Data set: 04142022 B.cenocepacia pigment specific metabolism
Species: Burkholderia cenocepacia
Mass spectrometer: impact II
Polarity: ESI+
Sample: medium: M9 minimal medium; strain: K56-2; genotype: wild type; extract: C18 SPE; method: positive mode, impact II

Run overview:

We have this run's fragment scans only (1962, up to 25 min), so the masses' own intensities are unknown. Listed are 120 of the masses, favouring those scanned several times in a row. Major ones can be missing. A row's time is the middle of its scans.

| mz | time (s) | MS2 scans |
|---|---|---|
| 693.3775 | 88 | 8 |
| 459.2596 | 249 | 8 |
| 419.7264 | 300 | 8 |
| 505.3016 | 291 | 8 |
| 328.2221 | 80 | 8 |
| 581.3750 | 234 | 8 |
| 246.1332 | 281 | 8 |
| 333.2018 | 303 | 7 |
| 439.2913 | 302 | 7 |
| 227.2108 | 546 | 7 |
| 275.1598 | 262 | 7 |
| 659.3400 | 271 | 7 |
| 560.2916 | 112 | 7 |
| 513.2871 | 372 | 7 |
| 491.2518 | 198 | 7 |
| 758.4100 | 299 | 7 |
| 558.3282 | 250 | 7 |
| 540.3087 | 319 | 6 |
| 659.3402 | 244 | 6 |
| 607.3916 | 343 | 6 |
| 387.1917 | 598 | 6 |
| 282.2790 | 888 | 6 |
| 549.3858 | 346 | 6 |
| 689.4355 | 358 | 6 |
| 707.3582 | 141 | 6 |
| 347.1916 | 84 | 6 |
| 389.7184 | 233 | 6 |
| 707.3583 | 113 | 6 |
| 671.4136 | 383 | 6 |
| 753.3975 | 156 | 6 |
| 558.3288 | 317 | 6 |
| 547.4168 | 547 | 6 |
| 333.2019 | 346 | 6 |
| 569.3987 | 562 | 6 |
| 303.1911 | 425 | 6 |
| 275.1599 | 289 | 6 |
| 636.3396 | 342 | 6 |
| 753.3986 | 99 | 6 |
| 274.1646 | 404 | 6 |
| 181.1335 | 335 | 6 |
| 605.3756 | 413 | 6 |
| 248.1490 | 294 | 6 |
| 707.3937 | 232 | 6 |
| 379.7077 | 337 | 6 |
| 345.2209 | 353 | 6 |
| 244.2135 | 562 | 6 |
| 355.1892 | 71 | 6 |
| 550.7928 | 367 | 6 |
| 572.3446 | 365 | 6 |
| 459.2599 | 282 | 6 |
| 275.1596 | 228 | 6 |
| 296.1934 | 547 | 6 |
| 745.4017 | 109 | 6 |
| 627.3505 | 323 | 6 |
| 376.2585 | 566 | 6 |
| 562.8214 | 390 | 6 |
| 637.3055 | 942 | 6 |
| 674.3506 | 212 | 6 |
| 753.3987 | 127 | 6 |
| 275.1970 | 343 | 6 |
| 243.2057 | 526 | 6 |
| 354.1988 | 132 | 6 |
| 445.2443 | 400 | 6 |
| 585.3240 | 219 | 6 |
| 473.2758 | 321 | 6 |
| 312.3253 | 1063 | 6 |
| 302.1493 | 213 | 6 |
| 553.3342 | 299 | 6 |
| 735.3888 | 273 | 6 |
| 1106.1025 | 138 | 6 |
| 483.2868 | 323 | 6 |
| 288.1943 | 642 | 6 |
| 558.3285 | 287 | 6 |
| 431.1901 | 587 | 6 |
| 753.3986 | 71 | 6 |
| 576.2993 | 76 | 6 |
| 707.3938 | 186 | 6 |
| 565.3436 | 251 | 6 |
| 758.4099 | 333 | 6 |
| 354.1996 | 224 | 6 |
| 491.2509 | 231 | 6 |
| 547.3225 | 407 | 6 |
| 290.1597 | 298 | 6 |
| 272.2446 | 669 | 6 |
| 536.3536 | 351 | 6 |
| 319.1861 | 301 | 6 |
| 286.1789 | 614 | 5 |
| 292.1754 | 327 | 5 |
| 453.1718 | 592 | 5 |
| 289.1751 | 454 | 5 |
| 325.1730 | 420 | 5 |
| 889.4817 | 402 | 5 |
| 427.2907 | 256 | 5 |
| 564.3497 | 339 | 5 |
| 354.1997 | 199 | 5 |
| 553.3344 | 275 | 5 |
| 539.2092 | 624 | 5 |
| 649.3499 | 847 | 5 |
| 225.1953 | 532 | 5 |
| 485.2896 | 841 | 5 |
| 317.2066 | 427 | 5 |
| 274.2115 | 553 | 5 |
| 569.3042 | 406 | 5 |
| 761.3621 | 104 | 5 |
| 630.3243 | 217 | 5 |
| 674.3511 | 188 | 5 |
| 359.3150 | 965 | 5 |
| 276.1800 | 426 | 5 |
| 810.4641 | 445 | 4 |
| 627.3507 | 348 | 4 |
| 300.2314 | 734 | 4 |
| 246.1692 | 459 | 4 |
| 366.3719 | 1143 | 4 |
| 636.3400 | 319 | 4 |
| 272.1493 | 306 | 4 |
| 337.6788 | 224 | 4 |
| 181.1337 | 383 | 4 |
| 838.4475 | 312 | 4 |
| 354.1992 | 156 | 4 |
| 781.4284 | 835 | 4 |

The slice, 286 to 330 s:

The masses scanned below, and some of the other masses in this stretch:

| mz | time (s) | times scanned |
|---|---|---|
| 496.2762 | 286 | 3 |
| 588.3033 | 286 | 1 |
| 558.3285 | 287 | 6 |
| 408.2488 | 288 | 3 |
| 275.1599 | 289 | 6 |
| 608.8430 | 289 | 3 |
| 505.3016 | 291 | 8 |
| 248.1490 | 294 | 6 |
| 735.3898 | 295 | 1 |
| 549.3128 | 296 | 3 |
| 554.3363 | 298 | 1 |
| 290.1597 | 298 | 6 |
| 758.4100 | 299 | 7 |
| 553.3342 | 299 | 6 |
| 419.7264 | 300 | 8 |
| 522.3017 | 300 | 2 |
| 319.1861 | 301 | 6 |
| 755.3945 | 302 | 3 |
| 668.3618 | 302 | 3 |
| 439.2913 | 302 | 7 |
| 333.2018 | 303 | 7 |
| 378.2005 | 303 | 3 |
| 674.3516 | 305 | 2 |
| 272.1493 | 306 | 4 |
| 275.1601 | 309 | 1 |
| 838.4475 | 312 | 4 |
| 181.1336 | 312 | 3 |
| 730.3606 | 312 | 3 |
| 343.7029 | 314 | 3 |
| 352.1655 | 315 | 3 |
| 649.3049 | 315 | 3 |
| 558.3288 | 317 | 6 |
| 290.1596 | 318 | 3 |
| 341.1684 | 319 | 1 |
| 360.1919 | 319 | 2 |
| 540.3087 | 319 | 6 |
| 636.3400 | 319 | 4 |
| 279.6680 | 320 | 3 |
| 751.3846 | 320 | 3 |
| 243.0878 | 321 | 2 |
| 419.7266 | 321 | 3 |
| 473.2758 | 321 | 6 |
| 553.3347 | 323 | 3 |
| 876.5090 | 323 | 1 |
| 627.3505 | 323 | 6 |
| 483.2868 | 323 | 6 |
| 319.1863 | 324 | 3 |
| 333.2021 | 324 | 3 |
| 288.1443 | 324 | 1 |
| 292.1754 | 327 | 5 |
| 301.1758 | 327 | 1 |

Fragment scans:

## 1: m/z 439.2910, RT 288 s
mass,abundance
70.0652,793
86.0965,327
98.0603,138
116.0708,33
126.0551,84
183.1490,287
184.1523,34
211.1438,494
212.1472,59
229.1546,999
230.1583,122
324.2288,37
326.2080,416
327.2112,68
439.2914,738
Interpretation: Ion C22H39N4O5+, likely [M+H]+ of C22H38N4O5; structure open.
Chance of each structure for C22H38N4O5 [M+H]+:
CC(C)CC(N)C(=O)N1CCCC1C(=O)N1CCCC1C(=O)NC(CC(C)C)C(=O)O, p=4%
CCC(C)C(NC(=O)C1CCCN1C(=O)C1CCCN1C(=O)C(N)CC(C)C)C(=O)O (in silico), p=4%
CCC(C)C(N)C(=O)N1CCCC1C(=O)N1CCCC1C(=O)NC(C(=O)O)C(C)CC (in silico), p=3%
CCC(C)C(N)C(=O)N1CCCC1C(=O)N1CCCC1C(=O)NC(CC(C)C)C(=O)O (in silico), p=3%
none of these, p=86%
Peaks:
70.0652: C4H8N+
86.0965: C5H12N+
98.0603: C5H8NO+
126.0551: C6H8NO2+
183.1490: C10H19N2O+
211.1438: C11H19N2O2+
229.1546: C11H21N2O3+
326.2080: C16H28N3O4+
439.2914: C22H39N4O5+ precursor

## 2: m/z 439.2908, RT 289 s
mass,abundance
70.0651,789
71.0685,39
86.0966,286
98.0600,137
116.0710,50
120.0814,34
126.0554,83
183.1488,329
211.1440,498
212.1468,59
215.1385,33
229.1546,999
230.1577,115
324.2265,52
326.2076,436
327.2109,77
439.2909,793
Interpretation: Ion C22H39N4O5+, likely [M+H]+ of C22H38N4O5; structure open. Class: Polypeptides.
Chance of each structure for C22H38N4O5 [M+H]+:
CC(C)CC(N)C(=O)N1CCCC1C(=O)N1CCCC1C(=O)NC(CC(C)C)C(=O)O, p=4%
CCC(C)C(NC(=O)C1CCCN1C(=O)C1CCCN1C(=O)C(N)CC(C)C)C(=O)O (in silico), p=4%
CCC(C)C(N)C(=O)N1CCCC1C(=O)N1CCCC1C(=O)NC(C(=O)O)C(C)CC (in silico), p=3%
CCC(C)C(N)C(=O)N1CCCC1C(=O)N1CCCC1C(=O)NC(CC(C)C)C(=O)O (in silico), p=3%
none of these, p=86%
Peaks:
70.0651: C4H8N+
86.0966: C5H12N+
98.0600: C5H8NO+
116.0710: C5H10NO2+
126.0554: C6H8NO2+
183.1488: C10H19N2O+
211.1440: C11H19N2O2+
229.1546: C11H21N2O3+
324.2265: C17H30N3O3+
326.2076: C16H28N3O4+
439.2909: C22H39N4O5+ precursor

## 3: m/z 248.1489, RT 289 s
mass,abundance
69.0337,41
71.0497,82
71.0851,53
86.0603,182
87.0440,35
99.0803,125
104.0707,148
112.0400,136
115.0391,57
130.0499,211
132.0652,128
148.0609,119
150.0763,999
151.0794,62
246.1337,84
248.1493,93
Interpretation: Ion C11H22NO5+, likely [M+H]+ of C11H21NO5; structure open.
Peaks:
69.0337: C4H5O+
71.0497: C4H7O+
71.0851: C5H11+
86.0603: C4H8NO+
99.0803: C6H11O+
104.0707: C4H10NO2+
112.0400: C5H6NO2+
115.0391: C5H7O3+
130.0499: C5H8NO3+
132.0652: C5H10NO3+
148.0609: C5H10NO4+
150.0763: C5H12NO4+
248.1493: C11H22NO5+ precursor

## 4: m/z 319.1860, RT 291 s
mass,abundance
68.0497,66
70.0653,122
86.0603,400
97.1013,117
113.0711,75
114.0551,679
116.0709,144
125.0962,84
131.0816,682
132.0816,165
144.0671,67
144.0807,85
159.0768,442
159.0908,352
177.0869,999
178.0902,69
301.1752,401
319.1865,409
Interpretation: Ion C14H27N2O6+, likely [M+H]+ of C14H26N2O6; structure open. Class: Carboxylic acids and derivatives.
Peaks:
68.0497: C4H6N+
70.0653: C4H8N+
86.0603: C4H8NO+
97.1013: C7H13+
113.0711: C5H9N2O+
114.0551: C5H8NO2+
116.0709: C5H10NO2+
125.0962: C8H13O+
132.0816: C9H10N+
144.0807: C10H10N+
159.0768: C6H11N2O3+
159.0908: C10H11N2+
177.0869: C6H13N2O4+
301.1752: C14H25N2O5+
319.1865: C14H27N2O6+ precursor

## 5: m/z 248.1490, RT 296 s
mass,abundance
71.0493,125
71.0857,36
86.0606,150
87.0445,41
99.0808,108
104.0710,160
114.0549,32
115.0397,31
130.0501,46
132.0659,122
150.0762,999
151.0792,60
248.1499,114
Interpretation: Ion C11H22NO5+, likely [M+H]+ of C11H21NO5; structure open.
Peaks:
71.0493: C4H7O+
86.0606: C4H8NO+
87.0445: C4H7O2+
99.0808: C6H11O+
104.0710: C4H10NO2+
130.0501: C5H8NO3+
132.0659: C5H10NO3+
150.0762: C5H12NO4+
248.1499: C11H22NO5+ precursor

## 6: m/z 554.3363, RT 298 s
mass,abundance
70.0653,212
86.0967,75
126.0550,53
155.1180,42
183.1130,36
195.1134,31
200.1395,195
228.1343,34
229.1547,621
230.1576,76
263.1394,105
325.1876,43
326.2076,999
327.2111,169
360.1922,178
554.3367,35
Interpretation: Tentatively CCC(C)C(NC(=O)C(N)CC(N)=O)C(=O)N1CCCC1C(=O)N1CCCC1C(=O)NC(CC(C)C)C(=O)O or a related isomer (C26H44N6O7, [M+H]+). Class: Polypeptides. What was isolated is the M+1 isotope of that ion.

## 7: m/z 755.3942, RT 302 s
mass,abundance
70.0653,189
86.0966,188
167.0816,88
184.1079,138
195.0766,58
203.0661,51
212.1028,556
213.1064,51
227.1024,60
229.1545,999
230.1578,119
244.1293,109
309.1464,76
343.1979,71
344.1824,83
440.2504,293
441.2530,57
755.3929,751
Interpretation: Ion C33H55N8O12+, likely [M+H]+ of C33H54N8O12; structure open.
Peaks:
70.0653: C4H8N+
86.0966: C5H12N+
167.0816: C8H11N2O2+
184.1079: C8H14N3O2+
195.0766: C9H11N2O3+
203.0661: C7H11N2O5+
212.1028: C9H14N3O3+
227.1024: C10H15N2O4+
229.1545: C11H21N2O3+
755.3929: C33H55N8O12+ precursor

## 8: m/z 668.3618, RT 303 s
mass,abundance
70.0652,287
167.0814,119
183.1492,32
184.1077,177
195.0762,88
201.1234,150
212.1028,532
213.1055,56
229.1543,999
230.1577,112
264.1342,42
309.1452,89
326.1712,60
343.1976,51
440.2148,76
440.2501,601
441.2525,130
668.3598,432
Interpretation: Ion C30H50N7O10+, likely [M+H]+ of C30H49N7O10; structure open. Class: Peptidomimetics.
Peaks:
70.0652: C4H8N+
167.0814: C8H11N2O2+
184.1077: C8H14N3O2+
195.0762: C9H11N2O3+
201.1234: C9H17N2O3+
212.1028: C9H14N3O3+
229.1543: C11H21N2O3+
264.1342: C13H18N3O3+
440.2148: C19H30N5O7+
668.3598: C30H50N7O10+ precursor

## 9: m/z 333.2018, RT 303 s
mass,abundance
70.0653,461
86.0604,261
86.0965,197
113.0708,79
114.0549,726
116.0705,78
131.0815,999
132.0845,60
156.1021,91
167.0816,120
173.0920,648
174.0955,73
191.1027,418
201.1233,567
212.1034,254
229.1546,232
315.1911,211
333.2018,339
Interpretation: Ion C15H29N2O6+, likely [M+H]+ of C15H28N2O6; structure open. Class: Carboxylic acids and derivatives.
Peaks:
70.0653: C4H8N+
86.0604: C4H8NO+
86.0965: C5H12N+
113.0708: C5H9N2O+
114.0549: C5H8NO2+
116.0705: C5H10NO2+
156.1021: C8H14NO2+
167.0816: C8H11N2O2+
173.0920: C7H13N2O3+
191.1027: C7H15N2O4+
201.1233: C9H17N2O3+
212.1034: C11H16O4+•
229.1546: C11H21N2O3+
315.1911: C15H27N2O5+
333.2018: C15H29N2O6+ precursor

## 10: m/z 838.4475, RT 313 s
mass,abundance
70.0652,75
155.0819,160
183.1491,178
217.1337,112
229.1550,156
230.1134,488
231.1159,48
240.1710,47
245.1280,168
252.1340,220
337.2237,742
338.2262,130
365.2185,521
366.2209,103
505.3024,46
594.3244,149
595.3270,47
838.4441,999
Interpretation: Ion C41H60N9O10+, likely [M+H]+ of C41H59N9O10; structure open.
Chance of each structure for C41H59N9O10 [M+H]+:
CCC(C)C(NC(=O)C1CCCN1C(=O)CNC(=O)C1CCCN1C(=O)C(Cc1ccccc1)NC(=O)C1CCCN1)C(=O)N1CCCC1C(=O)NC(CC(N)=O)C(=O)O, p=43%
CC(C)CC(NC(=O)C1CCCN1C(=O)CNC(=O)C1CCCN1C(=O)C(Cc1ccccc1)NC(=O)C1CCCN1)C(=O)N1CCCC1C(=O)NC(CC(N)=O)C(=O)O (in silico), p=3%
none of these, p=54%
Peaks:
70.0652: C4H8N+
155.0819: C7H11N2O2+
183.1491: C10H19N2O+
217.1337: C13H17N2O+
229.1550: C11H21N2O3+
240.1710: C12H22N3O2+
245.1280: C14H17N2O2+
252.1340: C12H18N3O3+
838.4441: C41H60N9O10+ precursor

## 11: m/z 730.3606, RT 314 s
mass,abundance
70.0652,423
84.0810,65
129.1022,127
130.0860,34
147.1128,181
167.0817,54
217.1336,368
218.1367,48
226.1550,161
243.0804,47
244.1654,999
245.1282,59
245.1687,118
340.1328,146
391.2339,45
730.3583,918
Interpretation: Ion C35H52N7O8S+, likely [M+H]+ of C35H51N7O8S; structure open. Class: Carboxylic acids and derivatives.
Peaks:
70.0652: C4H8N+
84.0810: C5H10N+
129.1022: C6H13N2O+
147.1128: C6H15N2O2+
167.0817: C8H11N2O2+
217.1336: C13H17N2O+
226.1550: C11H20N3O2+
244.1654: C11H22N3O3+
245.1282: C14H17N2O2+
730.3583: C35H52N7O8S+ precursor

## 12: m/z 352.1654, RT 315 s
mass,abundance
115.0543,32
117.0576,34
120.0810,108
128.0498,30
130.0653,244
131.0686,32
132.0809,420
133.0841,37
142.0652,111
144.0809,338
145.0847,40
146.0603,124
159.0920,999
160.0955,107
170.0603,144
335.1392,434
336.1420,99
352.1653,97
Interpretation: Neutral formula C20H21N3O3 ([M+H]+); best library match Trp-Phe, SMILES NC(Cc1c[nH]c2ccccc12)C(=O)NC(Cc1ccccc1)C(=O)O. Compound class: Organic acids and derivatives > Carboxylic acids and derivatives.
Peaks:
120.0810: C8H10N+ phenylalanine immonium
130.0653: C9H8N+ indolylmethyl (quinolinium)
132.0809: C9H10N+ (*Cc1c[nH]c2ccccc12)
142.0652: C10H8N+
144.0809: C10H10N+
146.0603: C9H8NO+
159.0920: C10H11N2+ tryptophan immonium
170.0603: C11H8NO+
335.1392: C20H19N2O3+
352.1653: C20H22N3O3+ precursor

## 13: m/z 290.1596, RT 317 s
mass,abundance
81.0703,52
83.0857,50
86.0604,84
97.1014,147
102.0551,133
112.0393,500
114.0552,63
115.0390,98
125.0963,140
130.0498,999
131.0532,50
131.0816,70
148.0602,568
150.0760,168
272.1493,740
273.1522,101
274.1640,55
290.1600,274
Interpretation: Ion C13H24NO6+, likely [M+H]+ of C13H23NO6; structure open.
Chance of each structure for C13H23NO6 [M+H]+:
2-(3-hydroxyoctanoylamino)pentanedioic acid, CCCCCC(O)CC(=O)NC(CCC(=O)O)C(=O)O (in silico), p=15%
O=C(O)CCC(NC(=O)CCCCCCCO)C(=O)O (in silico), p=3%
none of these, p=82%
Peaks:
81.0703: C6H9+
83.0857: C6H11+
86.0604: C4H8NO+
97.1014: C7H13+
102.0551: C4H8NO2+
112.0393: C5H6NO2+
114.0552: C5H8NO2+
115.0390: C5H7O3+
125.0963: C8H13O+
130.0498: C5H8NO3+
148.0602: C5H10NO4+
150.0760: C5H12NO4+
272.1493: C13H22NO5+
290.1600: C13H24NO6+ precursor

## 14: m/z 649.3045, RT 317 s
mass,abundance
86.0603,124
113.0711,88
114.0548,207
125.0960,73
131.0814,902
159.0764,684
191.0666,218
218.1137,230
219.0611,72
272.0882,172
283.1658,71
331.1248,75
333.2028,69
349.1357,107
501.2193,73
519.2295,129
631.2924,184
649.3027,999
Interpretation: Ion C26H45N6O13+, likely [M+H]+ of C26H44N6O13; structure open.
Peaks:
86.0603: C4H8NO+
113.0711: C5H9N2O+
114.0548: C5H8NO2+
125.0960: C8H13O+
159.0764: C6H11N2O3+
218.1137: C8H16N3O4+
219.0611: C7H11N2O6+
272.0882: C10H14N3O6+
501.2193: C21H33N4O10+
519.2295: C21H35N4O11+
631.2924: C26H43N6O12+
649.3027: C26H45N6O13+ precursor

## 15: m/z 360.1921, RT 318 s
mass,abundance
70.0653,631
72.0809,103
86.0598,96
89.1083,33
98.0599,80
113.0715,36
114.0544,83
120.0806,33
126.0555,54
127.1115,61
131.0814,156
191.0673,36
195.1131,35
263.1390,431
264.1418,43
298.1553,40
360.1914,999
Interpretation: Ion C19H26N3O4+, likely [M+H]+ of C19H25N3O4; structure open.
Chance of each structure for C19H25N3O4 [M+H]+:
Pro-Pro-Phe, O=C(O)C(Cc1ccccc1)NC(=O)C1CCCN1C(=O)C1CCCN1, p=50%
none of these, p=50%
Peaks:
70.0653: C4H8N+
72.0809: C4H10N+
86.0598: C4H8NO+
89.1083: C4H13N2+
98.0599: C5H8NO+
113.0715: C5H9N2O+
114.0544: C5H8NO2+
120.0806: C8H10N+
126.0555: C6H8NO2+
127.1115: C8H15O+
195.1131: C10H15N2O2+
263.1390: C14H19N2O3+
298.1553: C17H20N3O2+
360.1914: C19H26N3O4+ precursor

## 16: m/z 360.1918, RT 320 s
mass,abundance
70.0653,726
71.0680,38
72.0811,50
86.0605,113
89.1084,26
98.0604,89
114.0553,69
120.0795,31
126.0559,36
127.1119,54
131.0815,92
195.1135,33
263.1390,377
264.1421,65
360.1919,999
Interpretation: Composition C19H26N3O4+; not identified further. May be an in-source fragment.
Peaks:
70.0653: C4H8N+
72.0811: C4H10N+
86.0605: C4H8NO+
98.0604: C5H8NO+
114.0553: C5H8NO2+
126.0559: C6H8NO2+
127.1119: C8H15O+
195.1135: C10H15N2O2+
263.1390: C14H19N2O3+
360.1919: C19H26N3O4+ precursor

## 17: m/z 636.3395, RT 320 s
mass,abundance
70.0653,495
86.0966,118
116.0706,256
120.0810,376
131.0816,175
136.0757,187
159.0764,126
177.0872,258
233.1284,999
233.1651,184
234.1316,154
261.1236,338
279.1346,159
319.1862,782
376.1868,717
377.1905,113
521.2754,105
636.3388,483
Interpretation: Ion C34H46N5O7+, likely [M+H]+ of C34H45N5O7; structure open.
Chance of each structure for C34H45N5O7 [M+H]+:
CCC(C)C(NC(=O)C(N)Cc1ccccc1)C(=O)N1CCCC1C(=O)NC(Cc1ccc(O)cc1)C(=O)N1CCCC1C(=O)O (in silico), p=11%
none of these, p=89%
Peaks:
70.0653: C4H8N+
86.0966: C5H12N+
116.0706: C5H10NO2+
120.0810: C8H10N+
136.0757: C8H10NO+
159.0764: C6H11N2O3+
177.0872: C6H13N2O4+
233.1284: C13H17N2O2+
233.1651: C14H21N2O+
261.1236: C14H17N2O3+
279.1346: C14H19N2O4+
319.1862: C14H27N2O6+
376.1868: C19H26N3O5+
521.2754: C29H37N4O5+
636.3388: C34H46N5O7+ precursor

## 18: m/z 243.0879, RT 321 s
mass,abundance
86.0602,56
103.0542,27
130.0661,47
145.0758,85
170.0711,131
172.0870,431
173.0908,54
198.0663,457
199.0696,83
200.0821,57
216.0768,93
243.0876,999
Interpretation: C12H10N4O2, seen as [M+H]+. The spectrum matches lumichrome, Cc1cc2nc3[nH]c(=O)[nH]c(=O)c3nc2cc1C (MSI level 2). (Pteridines and derivatives).
Peaks:
103.0542: C8H7+
130.0661: C9H8N+
145.0758: C9H9N2+
170.0711: C10H8N3+
172.0870: C10H10N3+
198.0663: C11H8N3O+
200.0821: C11H10N3O+
216.0768: C11H10N3O2+
243.0876: C12H11N4O2+ precursor

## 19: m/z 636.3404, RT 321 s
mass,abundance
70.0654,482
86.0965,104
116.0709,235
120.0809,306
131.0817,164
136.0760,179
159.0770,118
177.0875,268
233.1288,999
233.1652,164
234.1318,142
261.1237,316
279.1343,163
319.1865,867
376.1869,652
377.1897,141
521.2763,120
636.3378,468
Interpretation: Ion C34H46N5O7+, likely [M+H]+ of C34H45N5O7; structure open.
Chance of each structure for C34H45N5O7 [M+H]+:
CCC(C)C(NC(=O)C(N)Cc1ccccc1)C(=O)N1CCCC1C(=O)NC(Cc1ccc(O)cc1)C(=O)N1CCCC1C(=O)O (in silico), p=11%
none of these, p=89%
Peaks:
70.0654: C4H8N+
86.0965: C5H12N+
116.0709: C5H10NO2+
120.0809: C8H10N+
136.0760: C8H10NO+
159.0770: C6H11N2O3+
177.0875: C6H13N2O4+
233.1288: C13H17N2O2+
233.1652: C14H21N2O+
261.1237: C14H17N2O3+
279.1343: C14H19N2O4+
319.1865: C14H27N2O6+
376.1869: C19H26N3O5+
521.2763: C29H37N4O5+
636.3378: C34H46N5O7+ precursor

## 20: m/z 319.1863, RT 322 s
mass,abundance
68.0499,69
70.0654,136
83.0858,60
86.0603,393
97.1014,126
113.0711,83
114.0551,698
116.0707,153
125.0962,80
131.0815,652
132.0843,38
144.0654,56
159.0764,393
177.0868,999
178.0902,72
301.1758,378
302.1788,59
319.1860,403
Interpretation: Composition C14H27N2O6+; not identified further. Class: Carboxylic acids and derivatives.
Peaks:
68.0499: C4H6N+
70.0654: C4H8N+
83.0858: C6H11+
86.0603: C4H8NO+
97.1014: C7H13+
113.0711: C5H9N2O+
114.0551: C5H8NO2+
116.0707: C5H10NO2+
125.0962: C8H13O+
144.0654: C6H10NO3+
159.0764: C6H11N2O3+
177.0868: C6H13N2O4+
301.1758: C14H25N2O5+
319.1860: C14H27N2O6+ precursor

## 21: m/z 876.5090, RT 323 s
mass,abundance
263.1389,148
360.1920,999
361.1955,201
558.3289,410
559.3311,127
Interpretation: Tentative composition C42H74N3O16+. Another ion of the same compound would help confirm this.
Peaks:
263.1389: C14H19N2O3+
360.1920: C19H26N3O4+
558.3289: C28H48NO10+

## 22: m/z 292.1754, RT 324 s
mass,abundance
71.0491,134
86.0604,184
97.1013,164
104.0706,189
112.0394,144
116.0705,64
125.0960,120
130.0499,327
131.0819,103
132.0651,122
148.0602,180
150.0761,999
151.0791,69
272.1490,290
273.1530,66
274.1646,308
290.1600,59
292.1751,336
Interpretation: Ion C13H26NO6+, likely [M+H]+ of C13H25NO6; structure open.
Peaks:
71.0491: C4H7O+
86.0604: C4H8NO+
97.1013: C7H13+
104.0706: C4H10NO2+
112.0394: C5H6NO2+
116.0705: C5H10NO2+
125.0960: C8H13O+
130.0499: C5H8NO3+
132.0651: C5H10NO3+
148.0602: C5H10NO4+
150.0761: C5H12NO4+
274.1646: C13H24NO5+
292.1751: C13H26NO6+ precursor

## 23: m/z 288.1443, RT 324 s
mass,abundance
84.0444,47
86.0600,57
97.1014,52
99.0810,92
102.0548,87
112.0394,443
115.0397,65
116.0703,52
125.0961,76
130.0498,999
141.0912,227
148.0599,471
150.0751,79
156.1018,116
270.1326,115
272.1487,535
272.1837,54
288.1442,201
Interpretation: Ion C13H22NO6+, likely [M+H]+ of C13H21NO6; structure open. Class: Carboxylic acids and derivatives.
Chance of each structure for C13H21NO6 [M+H]+:
CCCCCC(=O)CC(=O)NC(CCC(=O)O)C(=O)O (in silico), p=17%
none of these, p=83%
Peaks:
84.0444: C4H6NO+
86.0600: C4H8NO+
97.1014: C7H13+
99.0810: C6H11O+
102.0548: C4H8NO2+
112.0394: C5H6NO2+
115.0397: C5H7O3+
116.0703: C5H10NO2+
125.0961: C8H13O+
130.0498: C5H8NO3+
141.0912: C8H13O2+
148.0599: C5H10NO4+
150.0751: C5H12NO4+
156.1018: C8H14NO2+
270.1326: C13H20NO5+
288.1442: C13H22NO6+ precursor

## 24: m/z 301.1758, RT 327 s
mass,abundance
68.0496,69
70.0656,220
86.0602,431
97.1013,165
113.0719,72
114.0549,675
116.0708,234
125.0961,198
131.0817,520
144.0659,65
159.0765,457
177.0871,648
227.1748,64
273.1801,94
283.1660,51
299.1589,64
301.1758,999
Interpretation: Composition C14H25N2O5+; not identified further. Class: Carboxylic acids and derivatives.
Peaks:
68.0496: C4H6N+
70.0656: C4H8N+
86.0602: C4H8NO+
97.1013: C7H13+
113.0719: C5H9N2O+
114.0549: C5H8NO2+
116.0708: C5H10NO2+
125.0961: C8H13O+
144.0659: C6H10NO3+
159.0765: C6H11N2O3+
177.0871: C6H13N2O4+
227.1748: C12H23N2O2+
273.1801: C13H25N2O4+
283.1660: C14H23N2O4+
301.1758: C14H25N2O5+ precursor

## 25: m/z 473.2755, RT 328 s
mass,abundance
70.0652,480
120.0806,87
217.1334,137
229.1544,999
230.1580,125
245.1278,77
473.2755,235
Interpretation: Composition C25H37N4O5+; not identified further.
Peaks:
70.0652: C4H8N+
120.0806: C8H10N+
217.1334: C13H17N2O+
229.1544: C11H21N2O3+
245.1278: C14H17N2O2+
473.2755: C25H37N4O5+ precursor

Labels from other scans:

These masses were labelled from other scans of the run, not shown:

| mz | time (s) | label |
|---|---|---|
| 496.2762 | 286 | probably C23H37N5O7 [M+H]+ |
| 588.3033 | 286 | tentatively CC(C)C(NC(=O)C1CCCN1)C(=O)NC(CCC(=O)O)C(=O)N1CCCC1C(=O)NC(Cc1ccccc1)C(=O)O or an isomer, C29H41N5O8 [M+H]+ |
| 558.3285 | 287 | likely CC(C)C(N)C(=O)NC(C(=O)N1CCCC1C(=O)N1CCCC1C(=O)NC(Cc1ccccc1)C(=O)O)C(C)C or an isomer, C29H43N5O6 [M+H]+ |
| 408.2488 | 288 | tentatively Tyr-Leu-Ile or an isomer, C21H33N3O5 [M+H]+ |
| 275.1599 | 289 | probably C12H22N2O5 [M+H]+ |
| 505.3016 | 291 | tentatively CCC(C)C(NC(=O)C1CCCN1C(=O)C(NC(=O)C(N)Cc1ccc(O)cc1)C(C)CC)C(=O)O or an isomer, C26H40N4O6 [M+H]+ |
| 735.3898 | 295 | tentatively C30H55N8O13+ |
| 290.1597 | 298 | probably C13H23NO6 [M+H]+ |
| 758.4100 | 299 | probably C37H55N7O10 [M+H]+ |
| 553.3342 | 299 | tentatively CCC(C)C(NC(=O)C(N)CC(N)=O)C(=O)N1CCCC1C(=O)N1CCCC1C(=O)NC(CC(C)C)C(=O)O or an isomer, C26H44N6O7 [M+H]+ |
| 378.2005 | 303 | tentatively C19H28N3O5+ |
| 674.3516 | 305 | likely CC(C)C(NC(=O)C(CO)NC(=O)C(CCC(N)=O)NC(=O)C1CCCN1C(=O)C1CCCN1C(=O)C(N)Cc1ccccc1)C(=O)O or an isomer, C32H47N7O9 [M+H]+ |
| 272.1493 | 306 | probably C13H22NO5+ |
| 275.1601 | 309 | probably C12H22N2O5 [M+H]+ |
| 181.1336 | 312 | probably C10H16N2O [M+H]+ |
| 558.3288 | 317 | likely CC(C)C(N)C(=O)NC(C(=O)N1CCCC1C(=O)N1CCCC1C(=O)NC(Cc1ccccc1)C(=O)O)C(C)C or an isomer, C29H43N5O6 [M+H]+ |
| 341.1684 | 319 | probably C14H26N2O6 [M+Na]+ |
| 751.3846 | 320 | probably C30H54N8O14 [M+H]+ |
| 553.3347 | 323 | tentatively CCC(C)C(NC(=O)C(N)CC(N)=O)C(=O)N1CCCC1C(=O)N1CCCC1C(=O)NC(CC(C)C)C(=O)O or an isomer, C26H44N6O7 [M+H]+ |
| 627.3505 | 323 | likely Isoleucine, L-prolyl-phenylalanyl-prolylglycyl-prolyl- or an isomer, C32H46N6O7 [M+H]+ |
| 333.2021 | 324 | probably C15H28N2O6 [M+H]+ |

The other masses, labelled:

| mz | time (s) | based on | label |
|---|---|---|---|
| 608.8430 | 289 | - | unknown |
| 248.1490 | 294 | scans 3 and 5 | probably C11H21NO5 [M+H]+ |
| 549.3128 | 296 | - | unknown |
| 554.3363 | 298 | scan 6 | perhaps an isotope peak of C26H45N6O7+ |
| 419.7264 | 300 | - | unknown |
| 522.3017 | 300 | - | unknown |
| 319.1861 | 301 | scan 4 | probably C14H26N2O6 [M+H]+ |
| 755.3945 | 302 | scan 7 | probably C33H54N8O12 [M+H]+ |
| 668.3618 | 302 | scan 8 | probably C30H49N7O10 [M+H]+ |
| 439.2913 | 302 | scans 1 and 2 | probably C22H38N4O5 [M+H]+ |
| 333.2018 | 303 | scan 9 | probably C15H28N2O6 [M+H]+ |
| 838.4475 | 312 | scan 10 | probably C41H59N9O10 [M+H]+ |
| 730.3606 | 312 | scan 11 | probably C35H51N7O8S [M+H]+ |
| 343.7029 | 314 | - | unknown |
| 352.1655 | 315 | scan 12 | putatively Trp-Phe, C20H21N3O3 [M+H]+ |
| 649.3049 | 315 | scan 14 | probably C26H44N6O13 [M+H]+ |
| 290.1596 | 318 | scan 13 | probably C13H23NO6 [M+H]+ |
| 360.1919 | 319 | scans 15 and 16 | probably C19H25N3O4 [M+H]+ |
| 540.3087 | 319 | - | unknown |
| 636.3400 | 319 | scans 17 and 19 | probably C34H45N5O7 [M+H]+ |
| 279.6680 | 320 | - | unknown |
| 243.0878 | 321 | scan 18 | putatively lumichrome, C12H10N4O2 [M+H]+ |
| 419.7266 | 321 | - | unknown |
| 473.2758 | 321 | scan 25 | C25H37N4O5+ |
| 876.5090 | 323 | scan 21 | tentatively C42H74N3O16+ |
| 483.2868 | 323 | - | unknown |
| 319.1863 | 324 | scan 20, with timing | probably [M+H]+ of the molecule that gives 341.1684 (C14H26N2O6) |
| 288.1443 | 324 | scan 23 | probably C13H21NO6 [M+H]+ |
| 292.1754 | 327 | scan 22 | probably C13H25NO6 [M+H]+ |
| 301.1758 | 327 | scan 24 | C14H25N2O5+ |

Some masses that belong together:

- At 319 s, 2 masses probably come from one molecule, C14H26N2O6: 341.1684 [M+Na]+ and 319.1863 [M+H]+.